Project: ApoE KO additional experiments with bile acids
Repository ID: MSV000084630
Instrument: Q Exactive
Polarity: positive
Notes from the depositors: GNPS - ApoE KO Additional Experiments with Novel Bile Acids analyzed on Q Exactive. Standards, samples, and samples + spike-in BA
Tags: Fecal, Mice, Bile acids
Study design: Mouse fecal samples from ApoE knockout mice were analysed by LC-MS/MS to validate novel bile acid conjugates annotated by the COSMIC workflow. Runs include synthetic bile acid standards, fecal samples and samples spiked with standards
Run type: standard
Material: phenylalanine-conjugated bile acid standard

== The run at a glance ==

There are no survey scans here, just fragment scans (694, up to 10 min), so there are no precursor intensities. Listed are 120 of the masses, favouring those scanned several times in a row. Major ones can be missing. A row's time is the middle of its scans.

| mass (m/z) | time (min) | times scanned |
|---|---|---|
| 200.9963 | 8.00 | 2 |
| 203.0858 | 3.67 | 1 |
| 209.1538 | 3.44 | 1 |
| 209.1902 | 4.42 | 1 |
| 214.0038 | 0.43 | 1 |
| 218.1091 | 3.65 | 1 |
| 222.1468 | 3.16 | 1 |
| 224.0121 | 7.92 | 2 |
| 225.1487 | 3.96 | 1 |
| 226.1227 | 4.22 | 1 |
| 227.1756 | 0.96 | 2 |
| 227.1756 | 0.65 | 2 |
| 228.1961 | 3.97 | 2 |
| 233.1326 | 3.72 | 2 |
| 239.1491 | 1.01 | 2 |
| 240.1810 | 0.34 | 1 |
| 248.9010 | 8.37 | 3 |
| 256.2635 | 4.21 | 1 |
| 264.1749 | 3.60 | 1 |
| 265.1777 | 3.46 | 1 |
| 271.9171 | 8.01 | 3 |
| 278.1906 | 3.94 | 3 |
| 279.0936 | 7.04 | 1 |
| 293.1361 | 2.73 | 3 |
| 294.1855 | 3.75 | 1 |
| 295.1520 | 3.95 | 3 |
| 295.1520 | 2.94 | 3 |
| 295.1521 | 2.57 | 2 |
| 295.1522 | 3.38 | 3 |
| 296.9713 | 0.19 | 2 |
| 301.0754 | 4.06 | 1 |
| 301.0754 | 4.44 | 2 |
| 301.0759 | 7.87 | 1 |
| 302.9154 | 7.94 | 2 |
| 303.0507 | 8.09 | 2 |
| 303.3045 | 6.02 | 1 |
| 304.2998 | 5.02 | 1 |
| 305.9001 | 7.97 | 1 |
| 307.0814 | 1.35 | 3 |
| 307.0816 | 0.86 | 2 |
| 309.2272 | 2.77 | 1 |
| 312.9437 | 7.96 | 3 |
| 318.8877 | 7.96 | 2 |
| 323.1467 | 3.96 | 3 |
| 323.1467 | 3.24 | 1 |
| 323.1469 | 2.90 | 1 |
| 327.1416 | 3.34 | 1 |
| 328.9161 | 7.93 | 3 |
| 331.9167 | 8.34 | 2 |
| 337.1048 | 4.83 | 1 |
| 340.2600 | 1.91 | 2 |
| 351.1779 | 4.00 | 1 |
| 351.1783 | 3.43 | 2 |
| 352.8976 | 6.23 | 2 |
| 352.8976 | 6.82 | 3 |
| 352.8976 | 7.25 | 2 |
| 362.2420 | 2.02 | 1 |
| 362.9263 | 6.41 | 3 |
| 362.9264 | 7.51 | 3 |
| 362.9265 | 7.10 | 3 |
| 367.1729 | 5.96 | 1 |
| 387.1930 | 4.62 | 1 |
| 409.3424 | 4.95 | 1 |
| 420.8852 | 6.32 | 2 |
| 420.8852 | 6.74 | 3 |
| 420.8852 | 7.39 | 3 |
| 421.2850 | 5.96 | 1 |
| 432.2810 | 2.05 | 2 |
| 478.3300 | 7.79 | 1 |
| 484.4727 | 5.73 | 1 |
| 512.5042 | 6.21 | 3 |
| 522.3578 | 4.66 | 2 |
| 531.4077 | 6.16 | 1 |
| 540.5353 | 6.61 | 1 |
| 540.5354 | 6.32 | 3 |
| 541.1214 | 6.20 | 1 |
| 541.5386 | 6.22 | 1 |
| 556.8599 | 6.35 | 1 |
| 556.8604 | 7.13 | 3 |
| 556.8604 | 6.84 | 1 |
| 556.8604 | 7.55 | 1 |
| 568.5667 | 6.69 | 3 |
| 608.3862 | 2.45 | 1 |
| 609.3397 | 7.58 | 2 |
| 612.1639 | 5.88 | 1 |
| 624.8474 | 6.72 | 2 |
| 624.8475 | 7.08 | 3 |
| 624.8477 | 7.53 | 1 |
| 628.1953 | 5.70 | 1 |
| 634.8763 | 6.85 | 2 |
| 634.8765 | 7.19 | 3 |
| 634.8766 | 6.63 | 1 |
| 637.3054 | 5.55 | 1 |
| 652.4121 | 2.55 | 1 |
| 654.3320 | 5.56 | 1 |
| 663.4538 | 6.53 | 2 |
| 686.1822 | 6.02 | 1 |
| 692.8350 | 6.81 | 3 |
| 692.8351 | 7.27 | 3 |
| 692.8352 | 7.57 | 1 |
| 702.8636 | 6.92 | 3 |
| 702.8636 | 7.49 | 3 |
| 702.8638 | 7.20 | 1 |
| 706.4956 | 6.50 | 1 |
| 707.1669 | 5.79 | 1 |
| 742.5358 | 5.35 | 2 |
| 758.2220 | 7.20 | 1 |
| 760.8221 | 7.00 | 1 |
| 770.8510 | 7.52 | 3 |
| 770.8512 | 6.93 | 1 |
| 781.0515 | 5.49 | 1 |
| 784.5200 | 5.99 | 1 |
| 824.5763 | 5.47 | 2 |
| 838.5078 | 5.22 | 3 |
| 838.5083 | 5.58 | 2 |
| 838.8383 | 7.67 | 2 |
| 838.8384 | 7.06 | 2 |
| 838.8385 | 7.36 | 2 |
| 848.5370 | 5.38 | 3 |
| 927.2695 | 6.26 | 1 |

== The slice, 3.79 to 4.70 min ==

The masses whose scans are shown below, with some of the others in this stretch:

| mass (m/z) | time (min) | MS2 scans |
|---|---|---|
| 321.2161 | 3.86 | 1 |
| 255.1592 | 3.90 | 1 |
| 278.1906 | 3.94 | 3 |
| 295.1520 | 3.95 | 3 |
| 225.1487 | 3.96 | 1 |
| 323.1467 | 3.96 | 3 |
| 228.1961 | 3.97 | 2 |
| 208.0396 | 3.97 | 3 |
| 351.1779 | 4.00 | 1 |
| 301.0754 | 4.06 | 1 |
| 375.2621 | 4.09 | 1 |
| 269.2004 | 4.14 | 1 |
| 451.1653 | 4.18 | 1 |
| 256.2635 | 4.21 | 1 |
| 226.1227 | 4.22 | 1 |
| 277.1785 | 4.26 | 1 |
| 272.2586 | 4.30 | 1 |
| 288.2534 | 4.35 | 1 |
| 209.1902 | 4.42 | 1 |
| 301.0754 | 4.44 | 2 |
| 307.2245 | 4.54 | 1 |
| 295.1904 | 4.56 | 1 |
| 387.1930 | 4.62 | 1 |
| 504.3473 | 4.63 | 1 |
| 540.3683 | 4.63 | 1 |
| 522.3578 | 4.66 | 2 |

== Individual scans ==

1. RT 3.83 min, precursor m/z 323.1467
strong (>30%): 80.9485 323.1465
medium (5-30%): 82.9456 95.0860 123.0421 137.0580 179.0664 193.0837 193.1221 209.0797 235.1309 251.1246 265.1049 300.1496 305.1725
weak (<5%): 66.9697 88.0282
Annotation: Ion C15H24NaO6+, likely [M+Na]+ of C15H24O6; structure open. Estimated probability 0.74.
Fragment ions: 95.0860: C7H11+ | 123.0421: C5H8NaO2+ | 137.0580: C6H10NaO2+ | 193.0837: C9H14NaO3+ | 193.1221: C12H17O2+ | 209.0797: C9H14NaO4+ | 235.1309: C12H20NaO3+ loss of C3H4O3 | 265.1049: C12H18NaO5+ loss of C3H6O | 323.1465: C15H24NaO6+ (precursor)

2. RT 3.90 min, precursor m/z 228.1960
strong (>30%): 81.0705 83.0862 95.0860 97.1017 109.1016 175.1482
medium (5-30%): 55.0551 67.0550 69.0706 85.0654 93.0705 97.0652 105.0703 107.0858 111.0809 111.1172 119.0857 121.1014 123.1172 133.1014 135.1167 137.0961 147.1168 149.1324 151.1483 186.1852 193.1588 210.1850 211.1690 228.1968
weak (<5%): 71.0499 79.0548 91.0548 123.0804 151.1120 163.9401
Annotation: Ion formula C13H26NO2+; adduct and structure open. Estimated probability 1.00. Likely class: Fatty Acyls.
Fragment ions: 55.0551: C4H7+ | 67.0550: C5H7+ | 69.0706: C5H9+ | 71.0499: C4H7O+ | 81.0705: C6H9+ | 83.0862: C6H11+ | 85.0654: C5H9O+ | 91.0548: C7H7+ | 93.0705: C7H9+ | 95.0860: C7H11+ | 97.0652: C6H9O+ | 97.1017: C7H13+ | 105.0703: C8H9+ | 107.0858: C8H11+ | 109.1016: C8H13+ | 111.0809: C7H11O+ | 111.1172: C8H15+ | 119.0857: C9H11+ | 121.1014: C9H13+ | 123.1172: C9H15+ | 133.1014: C10H13+ | 135.1167: C10H15+ | 147.1168: C11H15+ | 149.1324: C11H17+ | 151.1483: C11H19+ loss of C2H7NO2 | 175.1482: C13H19+ loss of 2 H2O + NH3 | 186.1852: C11H24NO+ loss of C2H2O | 193.1588: C13H21O+ loss of H2O + NH3 | 210.1850: C13H24NO+ loss of H2O | 211.1690: C13H23O2+ loss of NH3 | 228.1968: C13H26NO2+ (precursor)

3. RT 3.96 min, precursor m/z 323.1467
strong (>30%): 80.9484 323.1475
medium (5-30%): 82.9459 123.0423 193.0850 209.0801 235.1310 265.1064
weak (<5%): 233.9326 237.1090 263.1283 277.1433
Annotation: Ion formula C15H24NaO6+; adduct and structure open. Another ion of the same compound would help confirm this.

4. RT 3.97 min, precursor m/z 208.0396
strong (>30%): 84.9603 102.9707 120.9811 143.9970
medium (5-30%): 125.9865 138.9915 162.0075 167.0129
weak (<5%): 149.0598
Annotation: Likely calcium adduct ion: CaC7H10N3O2+. Estimated probability 0.80.

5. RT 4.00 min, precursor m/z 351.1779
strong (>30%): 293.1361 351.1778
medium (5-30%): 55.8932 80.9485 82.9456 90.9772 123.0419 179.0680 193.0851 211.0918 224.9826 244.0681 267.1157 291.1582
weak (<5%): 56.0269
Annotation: Ion formula probably C17H28NaO6+. This spectrum alone may not be enough to confirm it.

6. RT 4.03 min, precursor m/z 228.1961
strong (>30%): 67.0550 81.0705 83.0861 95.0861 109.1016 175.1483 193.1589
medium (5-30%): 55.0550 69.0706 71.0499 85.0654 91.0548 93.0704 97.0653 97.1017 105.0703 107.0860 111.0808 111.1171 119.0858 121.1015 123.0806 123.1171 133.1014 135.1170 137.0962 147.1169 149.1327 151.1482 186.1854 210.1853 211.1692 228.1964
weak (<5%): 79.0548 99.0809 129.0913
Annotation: Ion formula C13H26NO2+; adduct and structure open. Estimated probability 1.00.
Fragment ions: 55.0550: C4H7+ | 67.0550: C5H7+ | 69.0706: C5H9+ | 71.0499: C4H7O+ | 81.0705: C6H9+ | 83.0861: C6H11+ | 85.0654: C5H9O+ | 91.0548: C7H7+ | 93.0704: C7H9+ | 95.0861: C7H11+ | 97.0653: C6H9O+ | 97.1017: C7H13+ | 99.0809: C6H11O+ | 105.0703: C8H9+ | 107.0860: C8H11+ | 109.1016: C8H13+ | 111.0808: C7H11O+ | 111.1171: C8H15+ | 119.0858: C9H11+ | 121.1015: C9H13+ | 123.0806: C8H11O+ | 123.1171: C9H15+ | 133.1014: C10H13+ | 135.1170: C10H15+ | 147.1169: C11H15+ | 149.1327: C11H17+ | 151.1482: C11H19+ loss of C2H7NO2 | 175.1483: C13H19+ loss of 2 H2O + NH3 | 186.1854: C11H24NO+ loss of C2H2O | 193.1589: C13H21O+ loss of H2O + NH3 | 210.1853: C13H24NO+ loss of H2O | 211.1692: C13H23O2+ loss of NH3 | 228.1964: C13H26NO2+ (precursor)

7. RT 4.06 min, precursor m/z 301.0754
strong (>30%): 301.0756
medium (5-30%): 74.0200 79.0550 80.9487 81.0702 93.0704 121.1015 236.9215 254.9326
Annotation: Ion formula probably C18H15NaOP+. Another ion of the same compound would help confirm this.

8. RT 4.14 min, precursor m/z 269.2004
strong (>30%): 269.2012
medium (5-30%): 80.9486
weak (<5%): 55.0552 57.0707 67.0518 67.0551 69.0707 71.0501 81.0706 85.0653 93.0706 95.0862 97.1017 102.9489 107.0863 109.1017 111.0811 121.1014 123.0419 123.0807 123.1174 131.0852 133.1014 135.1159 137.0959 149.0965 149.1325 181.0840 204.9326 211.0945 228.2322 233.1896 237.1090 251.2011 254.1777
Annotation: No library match. Formula: undetermined. By mass alone: 149.1325 C11H17+, 133.1014 C10H13+, 131.0852 C10H11+, 123.1174 C9H15+, 121.1014 C9H13+, 109.1017 C8H13+, 107.0863 C8H11+, 97.1017 C7H13+, 95.0862 C7H11+, 93.0706 C7H9+, 81.0706 C6H9+, 69.0707 C5H9+, 57.0707 C4H9+.

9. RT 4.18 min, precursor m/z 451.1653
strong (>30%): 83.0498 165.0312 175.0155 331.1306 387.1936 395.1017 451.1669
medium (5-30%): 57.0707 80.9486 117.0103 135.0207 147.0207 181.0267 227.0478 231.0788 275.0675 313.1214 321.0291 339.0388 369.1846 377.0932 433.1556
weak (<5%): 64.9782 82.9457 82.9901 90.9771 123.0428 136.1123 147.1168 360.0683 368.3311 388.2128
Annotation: Ion formula probably C19H33O8P2+. Estimated probability 0.61.
Fragment ions: 57.0707: C4H9+ | 82.9901: H4O3P+ | 83.0498: C5H7O+ | 135.0207: C4H8O3P+ | 147.0207: C5H8O3P+ | 165.0312: C5H10O4P+ | 175.0155: C6H8O4P+ | 181.0267: C5H10O5P+ | 227.0478: C10H12O4P+ | 231.0788: C10H16O4P+ | 313.1214: C15H22O5P+ | 321.0291: C11H15O7P2+ | 339.0388: C11H17O8P2+ | 369.1846: C19H30O5P+ loss of H3O3P | 377.0932: C15H23O7P2+ loss of C4H10O | 395.1017: C15H25O8P2+ loss of C4H8 | 433.1556: C19H31O7P2+ loss of H2O | 451.1669: C19H33O8P2+ (precursor)

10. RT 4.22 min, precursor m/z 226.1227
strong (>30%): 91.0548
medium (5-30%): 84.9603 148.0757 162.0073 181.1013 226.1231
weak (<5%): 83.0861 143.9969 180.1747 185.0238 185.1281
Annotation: Ion formula C15H16NO+; adduct and structure open. Estimated probability 1.00.
Fragment ions: 91.0548: C7H7+ | 148.0757: C9H10NO+ loss of C6H6 | 181.1013: C14H13+ loss of CH3NO | 226.1231: C15H16NO+ (precursor)

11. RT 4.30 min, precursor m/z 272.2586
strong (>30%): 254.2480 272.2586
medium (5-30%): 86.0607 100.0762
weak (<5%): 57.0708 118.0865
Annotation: Ion C16H34NO2+, likely [M+H]+ of C16H33NO2; structure open. Estimated probability 0.81.
Candidates for C16H33NO2 [M+H]+, with the chance of each: 11% CCCCCCCCCCCCN1CCOC(O)C1 (in silico) | 89% none of these
Fragment ions: 86.0607: C4H8NO+ | 100.0762: C5H10NO+ | 254.2480: C16H32NO+ loss of H2O | 272.2586: C16H34NO2+ (precursor)

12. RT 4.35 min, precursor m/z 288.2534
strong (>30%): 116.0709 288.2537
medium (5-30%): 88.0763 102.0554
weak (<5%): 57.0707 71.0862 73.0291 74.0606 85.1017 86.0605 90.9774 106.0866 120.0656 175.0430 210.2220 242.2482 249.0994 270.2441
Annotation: [M+H]+ of C16H33NO3; probably 2-(dodecylamino)-3-hydroxybutanoic acid, CCCCCCCCCCCCNC(C(=O)O)C(C)O or a near isomer. Estimated probability 0.77.
Candidates for C16H33NO3 [M+H]+, with the chance of each: 34% 2-(dodecylamino)-3-hydroxybutanoic acid, CCCCCCCCCCCCNC(C(=O)O)C(C)O | 6% 3-[2-hydroxydodecyl(methyl)amino]propanoic acid, CCCCCCCCCCC(O)CN(C)CCC(=O)O | 60% none of these
Fragment ions: 57.0707: C4H9+ | 71.0862: C5H11+ | 86.0605: C4H8NO+ | 88.0763: C4H10NO+ | 102.0554: C4H8NO2+ | 106.0866: C4H12NO2+ | 116.0709: C5H10NO2+ | 210.2220: C14H28N+ loss of C2H6O3 | 242.2482: C15H32NO+ loss of CH2O2 | 270.2441: C16H32NO2+ loss of H2O | 288.2537: C16H34NO3+ (precursor)

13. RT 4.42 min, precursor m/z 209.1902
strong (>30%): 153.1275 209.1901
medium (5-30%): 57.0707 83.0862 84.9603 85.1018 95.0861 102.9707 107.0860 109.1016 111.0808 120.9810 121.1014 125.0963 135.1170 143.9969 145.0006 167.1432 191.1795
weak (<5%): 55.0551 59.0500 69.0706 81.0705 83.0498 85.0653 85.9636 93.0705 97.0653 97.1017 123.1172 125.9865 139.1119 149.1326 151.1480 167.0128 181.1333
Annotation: Ion formula C14H25O+; adduct and structure open. Estimated probability 1.00.
Candidates for C14H26O2 [M+H-H2O]+, with the chance of each: 29% 2,4,7,9-Tetramethyl-5-decyne-4,7-diol, CC(C)CC(C)(O)C#CC(C)(O)CC(C)C | 71% none of these
Fragment ions: 55.0551: C4H7+ | 57.0707: C4H9+ | 59.0500: C3H7O+ | 69.0706: C5H9+ | 81.0705: C6H9+ | 83.0498: C5H7O+ | 83.0862: C6H11+ | 85.0653: C5H9O+ | 85.1018: C6H13+ | 93.0705: C7H9+ | 95.0861: C7H11+ | 97.0653: C6H9O+ | 97.1017: C7H13+ | 107.0860: C8H11+ | 109.1016: C8H13+ | 111.0808: C7H11O+ loss of C7H14 | 121.1014: C9H13+ loss of C5H12O | 123.1172: C9H15+ loss of C5H10O | 125.0963: C8H13O+ loss of C6H12 | 135.1170: C10H15+ loss of C4H10O | 139.1119: C9H15O+ loss of C5H10 | 149.1326: C11H17+ loss of C3H8O | 151.1480: C11H19+ loss of C3H6O | 153.1275: C10H17O+ loss of C4H8 | 167.1432: C11H19O+ loss of C3H6 | 191.1795: C14H23+ loss of H2O | 209.1901: C14H25O+ (precursor)

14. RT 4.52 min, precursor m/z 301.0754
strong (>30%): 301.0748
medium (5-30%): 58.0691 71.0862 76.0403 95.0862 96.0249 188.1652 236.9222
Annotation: Ion formula probably C18H15NaOP+. Another ion of the same compound would help confirm this.

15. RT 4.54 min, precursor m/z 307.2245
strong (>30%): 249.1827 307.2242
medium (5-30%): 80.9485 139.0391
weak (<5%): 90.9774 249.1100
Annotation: Ion formula probably C17H32NaO3+. Estimated probability 0.56.
Fragment ions: 249.1827: C14H26NaO2+ loss of C3H6O | 307.2242: C17H32NaO3+ (precursor)

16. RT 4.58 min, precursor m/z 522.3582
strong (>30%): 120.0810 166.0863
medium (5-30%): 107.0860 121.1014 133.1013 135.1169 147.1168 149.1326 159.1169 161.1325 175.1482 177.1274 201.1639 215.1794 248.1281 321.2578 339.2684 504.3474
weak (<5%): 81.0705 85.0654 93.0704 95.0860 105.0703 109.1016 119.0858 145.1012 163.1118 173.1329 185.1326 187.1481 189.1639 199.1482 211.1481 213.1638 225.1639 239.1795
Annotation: Phenylalanine conjugated chenodeoxycholic acid, C33H49NO5, [M+H-H2O]+, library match (level 2). SMILES CC(CCC(=O)NC(Cc1ccccc1)C(=O)O)C1CCC2C3C(O)CC4CC(O)CCC4(C)C3CCC12C The spectrum does not separate it from Phe-HDCA (CC(CCC(=O)NC(Cc1ccccc1)C(=O)O)C1CCC2C3CC(O)C4CC(O)CCC4(C)C3CCC12C).
Fragment ions: 81.0705: C6H9+ | 85.0654: C5H9O+ | 93.0704: C7H9+ | 95.0860: C7H11+ | 105.0703: C8H9+ | 107.0860: C8H11+ | 109.1016: C8H13+ | 119.0858: C9H11+ | 120.0810: C8H10N+ | 121.1014: C9H13+ | 133.1013: C10H13+ | 135.1169: C10H15+ | 145.1012: C11H13+ | 147.1168: C11H15+ | 149.1326: C11H17+ | 159.1169: C12H15+ | 161.1325: C12H17+ | 166.0863: C9H12NO2+ | 173.1329: C13H17+ | 175.1482: C13H19+ | 177.1274: C12H17O+ | 185.1326: C14H17+ | 187.1481: C14H19+ | 189.1639: C14H21+ | 199.1482: C15H19+ | 201.1639: C15H21+ | 211.1481: C16H19+ | 213.1638: C16H21+ | 215.1794: C16H23+ | 225.1639: C17H21+ | 239.1795: C18H23+ | 248.1281: C14H18NO3+ | 321.2578: C24H33+ | 339.2684: C24H35O+ | 504.3474: C33H46NO3+ loss of H2O

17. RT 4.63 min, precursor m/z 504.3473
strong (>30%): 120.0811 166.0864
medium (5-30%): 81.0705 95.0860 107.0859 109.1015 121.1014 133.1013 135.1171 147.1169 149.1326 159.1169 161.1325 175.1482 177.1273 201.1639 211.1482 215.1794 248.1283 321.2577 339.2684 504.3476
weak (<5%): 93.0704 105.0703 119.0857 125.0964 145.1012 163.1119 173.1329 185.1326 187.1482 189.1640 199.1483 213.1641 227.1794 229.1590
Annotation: Elutes with scan 16, and together they fit one molecule, C33H49NO5, as [M+H-H2O]+ there and [M+H-2H2O]+ here. So this ion is probably C33H46NO3+.
Fragment ions: 81.0705: C6H9+ | 93.0704: C7H9+ | 95.0860: C7H11+ | 105.0703: C8H9+ | 107.0859: C8H11+ | 109.1015: C8H13+ | 119.0857: C9H11+ | 120.0811: C8H10N+ | 121.1014: C9H13+ | 133.1013: C10H13+ | 135.1171: C10H15+ | 145.1012: C11H13+ | 147.1169: C11H15+ | 149.1326: C11H17+ | 159.1169: C12H15+ | 161.1325: C12H17+ | 166.0864: C9H12NO2+ | 175.1482: C13H19+ | 177.1273: C12H17O+ | 189.1640: C14H21+ | 201.1639: C15H21+ | 211.1482: C16H19+ | 215.1794: C16H23+ | 248.1283: C14H18NO3+ | 321.2577: C24H33+ | 339.2684: C24H35O+ | 504.3476: C33H46NO3+ (precursor)

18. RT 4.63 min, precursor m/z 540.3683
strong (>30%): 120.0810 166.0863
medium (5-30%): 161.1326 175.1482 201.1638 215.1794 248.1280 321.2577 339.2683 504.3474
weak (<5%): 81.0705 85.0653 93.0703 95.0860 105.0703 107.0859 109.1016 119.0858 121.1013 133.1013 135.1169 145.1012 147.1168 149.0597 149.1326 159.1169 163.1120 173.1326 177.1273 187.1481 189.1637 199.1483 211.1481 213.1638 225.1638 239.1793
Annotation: Appears at about the same time as scan 16, and together they fit one molecule, C33H49NO5, as [M+H-H2O]+ there and [M+H]+ here. Level 2: Phenylalanine conjugated chenodeoxycholic acid | C33H49NO5 | [M+H]+ | c1cccc(CC(NC(=O)CCC(C)C2CCC3C4C(O)CC5CC(O)CCC5(C)C4CCC23C)C(=O)O)c1 Ambiguous: Phe-HDCA (CC(CCC(=O)NC(Cc1ccccc1)C(=O)O)C1CCC2C3CC(O)C4CC(O)CCC4(C)C3CCC12C) fits too.
Fragment ions: 81.0705: C6H9+ | 85.0653: C5H9O+ | 93.0703: C7H9+ | 95.0860: C7H11+ | 105.0703: C8H9+ | 107.0859: C8H11+ | 109.1016: C8H13+ | 119.0858: C9H11+ | 120.0810: C8H10N+ | 121.1013: C9H13+ | 133.1013: C10H13+ | 135.1169: C10H15+ | 145.1012: C11H13+ | 147.1168: C11H15+ | 149.0597: C9H9O2+ | 149.1326: C11H17+ | 159.1169: C12H15+ | 161.1326: C12H17+ | 163.1120: C11H15O+ | 166.0863: C9H12NO2+ | 173.1326: C13H17+ | 175.1482: C13H19+ | 177.1273: C12H17O+ | 187.1481: C14H19+ | 189.1637: C14H21+ | 199.1483: C15H19+ | 201.1638: C15H21+ | 211.1481: C16H19+ | 213.1638: C16H21+ | 215.1794: C16H23+ | 225.1638: C17H21+ | 239.1793: C18H23+ | 248.1280: C14H18NO3+ | 321.2577: C24H33+ | 339.2683: C24H35O+ | 504.3474: C33H46NO3+ loss of 2 H2O

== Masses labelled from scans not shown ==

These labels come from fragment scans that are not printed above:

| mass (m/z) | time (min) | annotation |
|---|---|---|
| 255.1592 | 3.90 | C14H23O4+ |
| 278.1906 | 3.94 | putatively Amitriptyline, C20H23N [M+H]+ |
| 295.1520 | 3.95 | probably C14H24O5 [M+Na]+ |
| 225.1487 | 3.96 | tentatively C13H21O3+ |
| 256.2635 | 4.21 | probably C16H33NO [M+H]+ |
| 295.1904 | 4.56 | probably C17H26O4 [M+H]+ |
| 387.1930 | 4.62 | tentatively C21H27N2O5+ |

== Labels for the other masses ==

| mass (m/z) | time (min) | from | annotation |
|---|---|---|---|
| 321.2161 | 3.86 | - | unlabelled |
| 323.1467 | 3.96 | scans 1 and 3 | probably C15H24O6 [M+Na]+ |
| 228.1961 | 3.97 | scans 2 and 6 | C13H26NO2+ |
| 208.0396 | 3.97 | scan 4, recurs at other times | probably a calcium adduct ion (perhaps background, or a peak's tail) |
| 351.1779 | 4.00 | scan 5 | tentatively C17H28NaO6+ |
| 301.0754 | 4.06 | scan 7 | tentatively C18H15NaOP+ |
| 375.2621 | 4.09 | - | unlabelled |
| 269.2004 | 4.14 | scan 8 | unlabelled |
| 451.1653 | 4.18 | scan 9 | tentatively C19H33O8P2+ |
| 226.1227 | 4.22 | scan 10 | C15H16NO+ |
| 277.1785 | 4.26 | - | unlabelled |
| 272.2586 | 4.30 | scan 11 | probably C16H33NO2 [M+H]+ |
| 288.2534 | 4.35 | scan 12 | likely 2-(dodecylamino)-3-hydroxybutanoic acid or an isomer, C16H33NO3 [M+H]+ |
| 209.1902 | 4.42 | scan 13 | C14H25O+ |
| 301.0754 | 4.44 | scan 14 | tentatively C18H15NaOP+ |
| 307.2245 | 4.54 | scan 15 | tentatively C17H32NaO3+ |
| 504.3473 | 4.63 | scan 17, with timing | probably [M+H-2H2O]+ of the molecule that gives 540.3683 (C33H49NO5) |
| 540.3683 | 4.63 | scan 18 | putatively Phenylalanine conjugated chenodeoxycholic acid or an isomer, C33H49NO5 [M+H]+ |
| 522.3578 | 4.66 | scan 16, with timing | probably [M+H-H2O]+ of the molecule that gives 540.3683 (C33H49NO5) |

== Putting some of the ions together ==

- At 4.63 min, 3 masses probably come from one molecule, putatively Phenylalanine conjugated chenodeoxycholic acid or an isomer (C33H49NO5): 540.3683 [M+H]+, 522.3578 [M+H-H2O]+ and 504.3473 [M+H-2H2O]+.